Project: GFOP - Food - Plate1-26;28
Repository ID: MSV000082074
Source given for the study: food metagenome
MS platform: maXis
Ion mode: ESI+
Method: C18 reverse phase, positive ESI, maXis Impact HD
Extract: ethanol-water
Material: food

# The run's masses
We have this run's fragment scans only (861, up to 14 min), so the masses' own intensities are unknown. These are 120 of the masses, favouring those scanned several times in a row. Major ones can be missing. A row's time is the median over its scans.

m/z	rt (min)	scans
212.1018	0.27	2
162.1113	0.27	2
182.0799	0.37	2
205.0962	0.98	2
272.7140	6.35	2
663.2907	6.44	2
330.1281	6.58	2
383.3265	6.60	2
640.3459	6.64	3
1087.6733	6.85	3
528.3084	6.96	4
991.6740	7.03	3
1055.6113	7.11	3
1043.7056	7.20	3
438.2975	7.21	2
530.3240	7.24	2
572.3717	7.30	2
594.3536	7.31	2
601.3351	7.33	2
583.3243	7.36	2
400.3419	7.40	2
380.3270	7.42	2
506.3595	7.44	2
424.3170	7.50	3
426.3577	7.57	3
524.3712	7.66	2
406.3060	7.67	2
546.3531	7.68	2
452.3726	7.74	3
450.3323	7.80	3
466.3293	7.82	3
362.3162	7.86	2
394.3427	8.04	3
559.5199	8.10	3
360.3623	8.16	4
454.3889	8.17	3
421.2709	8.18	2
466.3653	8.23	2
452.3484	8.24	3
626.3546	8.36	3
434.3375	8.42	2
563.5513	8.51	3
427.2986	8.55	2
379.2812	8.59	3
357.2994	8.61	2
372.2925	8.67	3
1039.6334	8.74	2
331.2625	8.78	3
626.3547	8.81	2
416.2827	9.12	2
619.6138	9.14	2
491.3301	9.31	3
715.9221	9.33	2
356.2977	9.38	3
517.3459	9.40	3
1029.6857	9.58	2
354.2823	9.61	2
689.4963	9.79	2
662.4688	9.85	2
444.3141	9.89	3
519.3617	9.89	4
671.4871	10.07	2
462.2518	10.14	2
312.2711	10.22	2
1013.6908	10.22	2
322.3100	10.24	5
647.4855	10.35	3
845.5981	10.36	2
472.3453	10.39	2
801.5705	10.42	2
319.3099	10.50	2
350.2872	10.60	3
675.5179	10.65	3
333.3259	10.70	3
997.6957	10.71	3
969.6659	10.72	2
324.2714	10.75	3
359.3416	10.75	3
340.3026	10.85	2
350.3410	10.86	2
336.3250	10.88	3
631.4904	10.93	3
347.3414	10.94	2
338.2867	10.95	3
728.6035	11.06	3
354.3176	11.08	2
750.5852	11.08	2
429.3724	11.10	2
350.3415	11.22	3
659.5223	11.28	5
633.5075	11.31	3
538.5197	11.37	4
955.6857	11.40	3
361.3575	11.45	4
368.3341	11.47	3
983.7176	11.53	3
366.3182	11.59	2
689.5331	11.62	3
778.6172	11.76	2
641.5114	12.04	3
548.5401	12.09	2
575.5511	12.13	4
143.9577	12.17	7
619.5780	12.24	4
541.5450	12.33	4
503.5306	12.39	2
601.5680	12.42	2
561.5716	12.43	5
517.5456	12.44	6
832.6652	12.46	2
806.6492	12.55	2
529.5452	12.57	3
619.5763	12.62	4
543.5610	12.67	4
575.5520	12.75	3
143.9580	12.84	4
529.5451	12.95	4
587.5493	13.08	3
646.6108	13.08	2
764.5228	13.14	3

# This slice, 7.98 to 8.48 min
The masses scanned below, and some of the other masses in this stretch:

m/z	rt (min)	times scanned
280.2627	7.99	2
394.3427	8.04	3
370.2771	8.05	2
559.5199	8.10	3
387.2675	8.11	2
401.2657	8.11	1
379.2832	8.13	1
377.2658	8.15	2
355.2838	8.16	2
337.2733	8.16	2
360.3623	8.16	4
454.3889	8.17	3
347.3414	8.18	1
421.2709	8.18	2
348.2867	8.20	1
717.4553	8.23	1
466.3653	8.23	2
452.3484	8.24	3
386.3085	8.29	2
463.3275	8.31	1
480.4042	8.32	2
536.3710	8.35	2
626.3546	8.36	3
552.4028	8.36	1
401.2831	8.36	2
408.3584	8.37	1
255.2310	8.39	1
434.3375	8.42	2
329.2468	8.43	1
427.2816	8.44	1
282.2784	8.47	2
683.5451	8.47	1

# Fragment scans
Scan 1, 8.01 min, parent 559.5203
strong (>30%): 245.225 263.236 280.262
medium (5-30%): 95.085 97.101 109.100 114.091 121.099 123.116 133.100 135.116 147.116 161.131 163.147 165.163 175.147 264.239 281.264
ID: Ion formula C36H67N2O2+; adduct and structure open.

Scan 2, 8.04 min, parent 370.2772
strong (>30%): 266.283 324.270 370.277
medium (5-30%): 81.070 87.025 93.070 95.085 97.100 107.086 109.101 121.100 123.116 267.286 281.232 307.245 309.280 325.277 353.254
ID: Neutral losses: CH2O2 to 324.270. Ion C21H40NO2S+, likely [M+H]+ of C21H39NO2S; structure open. Likely class: Carboxylic acids and derivatives.
Structure candidates for C21H39NO2S [M+H]+, most likely first: CCCCCCCCC=CCCCCCCCC1NC(C(=O)O)CS1 (in silico), p=0.20 | CCCCCC=CCC=CCCCCCCCCNC(CS)C(=O)O, p=0.03 | other, p=0.77

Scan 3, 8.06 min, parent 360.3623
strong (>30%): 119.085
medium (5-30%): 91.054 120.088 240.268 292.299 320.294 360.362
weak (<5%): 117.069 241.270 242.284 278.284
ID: Ion formula C25H46N+; adduct and structure open. Likely class: Benzene and substituted derivatives.

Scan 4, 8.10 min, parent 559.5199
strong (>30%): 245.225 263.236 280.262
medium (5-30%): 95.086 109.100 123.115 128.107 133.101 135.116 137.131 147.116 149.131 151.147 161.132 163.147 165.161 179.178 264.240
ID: Ion formula C36H67N2O2+; adduct and structure open.

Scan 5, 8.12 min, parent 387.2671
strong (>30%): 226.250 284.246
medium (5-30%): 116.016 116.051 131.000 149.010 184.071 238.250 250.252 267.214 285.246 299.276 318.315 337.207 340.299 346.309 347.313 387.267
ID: Ranked ion formulas (unconfirmed): C20H39N2O3S+ 0.33.

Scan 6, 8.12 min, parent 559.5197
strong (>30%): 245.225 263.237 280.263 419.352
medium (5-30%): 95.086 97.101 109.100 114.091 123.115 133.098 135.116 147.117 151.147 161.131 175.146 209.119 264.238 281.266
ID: Ion formula C36H67N2O2+; adduct and structure open.

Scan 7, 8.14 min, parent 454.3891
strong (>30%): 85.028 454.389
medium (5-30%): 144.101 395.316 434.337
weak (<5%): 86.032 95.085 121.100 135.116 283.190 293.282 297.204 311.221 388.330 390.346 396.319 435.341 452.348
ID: Peaks explained: 293.282 C20H37O+, 283.190 C16H27O4+, 144.101 C7H14NO2+, 135.116 C10H15+, 121.100 C9H13+, 85.028 C4H5O2+. Level 3: CAR 20:1 | C27H51NO4 | [M+H]+.

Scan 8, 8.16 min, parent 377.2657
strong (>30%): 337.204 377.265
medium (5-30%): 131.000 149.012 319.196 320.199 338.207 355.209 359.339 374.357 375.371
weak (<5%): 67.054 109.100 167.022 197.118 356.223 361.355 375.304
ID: Best ion formula, uncertain: C21H38NaO4+. A better scan would help confirm this.

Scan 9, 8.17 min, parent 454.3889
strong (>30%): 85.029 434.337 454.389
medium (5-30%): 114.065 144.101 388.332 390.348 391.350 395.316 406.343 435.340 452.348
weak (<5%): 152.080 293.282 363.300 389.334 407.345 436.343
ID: Assigned ions: 144.101 C7H14NO2+, 85.029 C4H5O2+. CAR 20:1, C27H51NO4, [M+H]+; acylcarnitine by its class-specific fragments.

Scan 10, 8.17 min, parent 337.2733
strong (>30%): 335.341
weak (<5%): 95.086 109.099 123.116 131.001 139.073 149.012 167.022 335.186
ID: Ion formula C21H37O3+; adduct and structure open. A better scan would help confirm this. Some main peaks are unassigned, so the spectrum may be mixed.

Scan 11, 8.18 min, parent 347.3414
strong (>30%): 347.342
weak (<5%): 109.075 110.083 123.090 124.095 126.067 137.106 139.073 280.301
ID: Fragments: 137.106 C8H13N2+, 123.090 C7H11N2+, 109.075 C6H9N2+. Best ion formula, uncertain: C23H43N2+.
Structure candidates for C23H42N2 [M+H]+, most likely first: 3-ethyl-2-octadec-9-enyl-1H-imidazol-3-ium, CCCCCCCCC=CCCCCCCCCc1nccn1CC, p=0.11 | 2-ethyl-5-[(Z)-octadec-9-enyl]-1H-imidazole, CCCCCCCCC=CCCCCCCCCc1cnc(CC)[nH]1, p=0.04 | other, p=0.85

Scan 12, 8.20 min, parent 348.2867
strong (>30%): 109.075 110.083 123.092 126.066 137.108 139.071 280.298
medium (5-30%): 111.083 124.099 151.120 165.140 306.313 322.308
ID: Ion formula C20H39NNaO2+; adduct and structure open. Another ion of the same compound would help confirm this.

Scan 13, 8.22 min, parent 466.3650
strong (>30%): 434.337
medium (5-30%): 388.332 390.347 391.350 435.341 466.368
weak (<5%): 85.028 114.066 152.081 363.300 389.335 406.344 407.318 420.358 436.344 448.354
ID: Neutral losses: CH4O to 434.337. Ranked ion formulas (unconfirmed): C26H48N3O4+ 0.66. Top candidate: [M+H]+ of C26H47N3O4. If C26H48N3O4+: assigned ions: 434.337 C25H44N3O3+, 114.066 C4H8N3O+.

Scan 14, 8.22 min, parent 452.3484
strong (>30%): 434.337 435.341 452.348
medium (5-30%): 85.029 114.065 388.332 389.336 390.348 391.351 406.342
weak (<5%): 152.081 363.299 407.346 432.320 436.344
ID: Neutral losses: CH2O2 + H2O to 388.332. Ion C25H46N3O4+, likely [M+H]+ of C25H45N3O4; structure open.

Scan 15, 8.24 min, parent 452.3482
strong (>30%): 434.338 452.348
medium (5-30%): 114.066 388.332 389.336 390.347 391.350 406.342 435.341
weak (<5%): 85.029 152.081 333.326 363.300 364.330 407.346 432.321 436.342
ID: Neutral losses: CH2O2 + H2O to 388.332. Ion C25H46N3O4+, likely [M+H]+ of C25H45N3O4; structure open.

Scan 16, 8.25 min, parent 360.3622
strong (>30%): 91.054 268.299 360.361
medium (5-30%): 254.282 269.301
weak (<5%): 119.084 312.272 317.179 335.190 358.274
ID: [M]+ of C25H46N: Cetalkonium, CCCCCCCCCCCCCCCC[N+](C)(C)Cc1ccccc1, or an isomer much like it.

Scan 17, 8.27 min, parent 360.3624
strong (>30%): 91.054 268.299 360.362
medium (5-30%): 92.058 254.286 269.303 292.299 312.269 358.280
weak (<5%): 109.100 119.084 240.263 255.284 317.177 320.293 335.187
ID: [M]+ of C25H46N; a weak lead is (4-ethylphenyl)methyl-dimethyl-tetradecylazanium, CCCCCCCCCCCCCC[N+](C)(C)Cc1ccc(CC)cc1 or something close to it. A better scan would help confirm this.

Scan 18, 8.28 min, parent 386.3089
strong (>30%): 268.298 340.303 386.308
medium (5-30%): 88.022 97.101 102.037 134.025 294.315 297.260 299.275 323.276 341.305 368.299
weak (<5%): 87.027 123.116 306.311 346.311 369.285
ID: Neutral losses: CH2O2 to 340.303. Best ion formula, uncertain: C22H44NO2S+.

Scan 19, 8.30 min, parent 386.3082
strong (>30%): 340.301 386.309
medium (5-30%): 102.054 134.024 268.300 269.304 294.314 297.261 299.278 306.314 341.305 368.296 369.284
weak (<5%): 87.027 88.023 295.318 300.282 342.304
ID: Neutral losses: H2O to 368.296, CH2O2 to 340.301. Small ions: 102.054 C4H8NO2+.

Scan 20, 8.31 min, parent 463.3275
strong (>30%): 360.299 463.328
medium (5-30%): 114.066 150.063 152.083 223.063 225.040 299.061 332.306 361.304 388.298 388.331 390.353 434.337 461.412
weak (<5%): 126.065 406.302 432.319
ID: Ranked ion formulas (unconfirmed): C25H43N4O4+ 0.10.

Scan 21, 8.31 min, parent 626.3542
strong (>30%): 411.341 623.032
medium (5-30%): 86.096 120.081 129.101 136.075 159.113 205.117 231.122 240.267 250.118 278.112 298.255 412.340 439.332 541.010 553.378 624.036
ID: Small ions: 136.075 C8H10NO+, 120.081 C8H10N+, 86.096 C5H12N+.

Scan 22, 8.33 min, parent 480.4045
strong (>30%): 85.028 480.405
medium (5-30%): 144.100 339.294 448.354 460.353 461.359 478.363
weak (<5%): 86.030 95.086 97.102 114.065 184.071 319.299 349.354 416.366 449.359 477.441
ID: Fragments: 144.100 C7H14NO2+, 97.102 C7H13+, 85.028 C4H5O2+. Ion formula C29H54NO4+; adduct and structure open.

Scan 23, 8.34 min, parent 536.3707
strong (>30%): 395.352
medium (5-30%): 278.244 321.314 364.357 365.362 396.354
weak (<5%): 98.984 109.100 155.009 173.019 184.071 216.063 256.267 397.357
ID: Fragment formulas: 395.352 C25H47O3+, 364.357 C24H46NO+, 321.314 C22H41O+. Level 3: LPE 22:1 | C27H54NO7P | [M+H]+.

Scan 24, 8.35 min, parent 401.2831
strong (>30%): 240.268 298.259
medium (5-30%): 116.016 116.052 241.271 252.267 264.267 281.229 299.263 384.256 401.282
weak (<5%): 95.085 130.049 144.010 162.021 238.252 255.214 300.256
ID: Ion C21H41N2O3S+, likely [M+H]+ of C21H40N2O3S; structure open. Likely class: Carboxylic acids and derivatives.
Structure candidates for C21H40N2O3S [M+H]+, most likely first: CCCCCCCCCCCCCCCC1NC(C(=O)NCC(=O)O)CS1 (in silico), p=0.18 | other, p=0.82

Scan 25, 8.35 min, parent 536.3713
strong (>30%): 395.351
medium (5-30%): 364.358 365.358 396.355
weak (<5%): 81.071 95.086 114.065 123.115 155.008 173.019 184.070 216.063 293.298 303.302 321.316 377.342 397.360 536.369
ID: [M+H]+ of LPE 22:1, C27H54NO7P (rule-based lipid annotation).

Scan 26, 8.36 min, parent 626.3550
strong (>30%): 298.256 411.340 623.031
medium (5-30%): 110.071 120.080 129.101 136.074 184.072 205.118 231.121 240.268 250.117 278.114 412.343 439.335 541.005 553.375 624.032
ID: Small ions: 120.080 C8H10N+, 110.071 C5H8N3+.

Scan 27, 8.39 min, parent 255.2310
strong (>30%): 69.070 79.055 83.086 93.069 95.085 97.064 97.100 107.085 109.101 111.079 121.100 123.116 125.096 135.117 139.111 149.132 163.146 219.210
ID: Assigned ions: 135.117 C10H15+, 121.100 C9H13+. Ion formula C16H31O2+; adduct and structure open. Likely class: Fatty Acyls.

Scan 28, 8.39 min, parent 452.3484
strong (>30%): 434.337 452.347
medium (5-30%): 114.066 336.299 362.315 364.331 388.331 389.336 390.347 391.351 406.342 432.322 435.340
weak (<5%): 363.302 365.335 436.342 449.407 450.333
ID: Neutral losses: H2O to 434.337, CH2O2 + H2O to 388.331. Ion C25H46N3O4+, likely [M+H]+ of C25H45N3O4; structure open.

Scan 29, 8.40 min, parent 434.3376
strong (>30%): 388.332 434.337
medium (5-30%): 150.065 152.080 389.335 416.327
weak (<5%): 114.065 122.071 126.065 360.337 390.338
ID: Ion C25H44N3O3+, likely [M+H]+ of C25H43N3O3; structure open.

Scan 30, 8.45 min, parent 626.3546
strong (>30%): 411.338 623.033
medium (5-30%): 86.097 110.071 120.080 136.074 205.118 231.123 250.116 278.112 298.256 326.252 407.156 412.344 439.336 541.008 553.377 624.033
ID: Small ions: 120.080 C8H10N+.

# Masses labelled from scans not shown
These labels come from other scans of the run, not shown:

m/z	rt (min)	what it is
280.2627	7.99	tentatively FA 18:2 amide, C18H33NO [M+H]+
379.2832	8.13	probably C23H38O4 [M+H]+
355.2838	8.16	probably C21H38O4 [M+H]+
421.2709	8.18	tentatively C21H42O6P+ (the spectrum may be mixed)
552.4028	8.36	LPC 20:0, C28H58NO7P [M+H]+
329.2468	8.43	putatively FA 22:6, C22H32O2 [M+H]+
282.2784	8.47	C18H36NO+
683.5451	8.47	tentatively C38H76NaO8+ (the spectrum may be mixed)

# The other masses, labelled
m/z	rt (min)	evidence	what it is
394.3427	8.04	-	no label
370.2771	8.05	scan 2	probably C21H39NO2S [M+H]+
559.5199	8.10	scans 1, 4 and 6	C36H67N2O2+
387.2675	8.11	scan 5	no label
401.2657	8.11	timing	probably [M+Na]+ of the molecule that gives 379.2832 (C23H38O4)
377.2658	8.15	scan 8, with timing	probably [M+Na]+ of the molecule that gives 355.2838 (C21H38O4)
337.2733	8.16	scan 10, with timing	probably [M+H-H2O]+ of the molecule that gives 355.2838 (C21H38O4)
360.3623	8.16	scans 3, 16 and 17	Cetalkonium or an isomer, C25H46N [M]+, usually a lab contaminant
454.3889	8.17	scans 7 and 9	CAR 20:1, C27H51NO4 [M+H]+
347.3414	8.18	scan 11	tentatively C23H43N2+
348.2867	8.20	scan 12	probably C20H39NNaO2+
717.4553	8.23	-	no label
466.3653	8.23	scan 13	no label
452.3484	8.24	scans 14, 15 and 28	probably C25H45N3O4 [M+H]+
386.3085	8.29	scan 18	tentatively C22H44NO2S+
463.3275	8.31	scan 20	no label
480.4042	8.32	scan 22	C29H54NO4+
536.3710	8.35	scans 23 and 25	LPE 22:1, C27H54NO7P [M+H]+
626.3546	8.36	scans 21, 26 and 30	no label
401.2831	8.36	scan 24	probably C21H40N2O3S [M+H]+
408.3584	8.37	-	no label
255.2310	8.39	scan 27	C16H31O2+
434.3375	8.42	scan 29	probably C25H43N3O3 [M+H]+
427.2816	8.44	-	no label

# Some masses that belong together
- At 8.13 min, 2 masses probably come from one molecule, C23H38O4: 379.2832 [M+H]+ and 401.2657 [M+Na]+.
- At 8.16 min, 3 masses probably come from one molecule, C21H38O4: 355.2838 [M+H]+, 377.2658 [M+Na]+ and 337.2733 [M+H-H2O]+.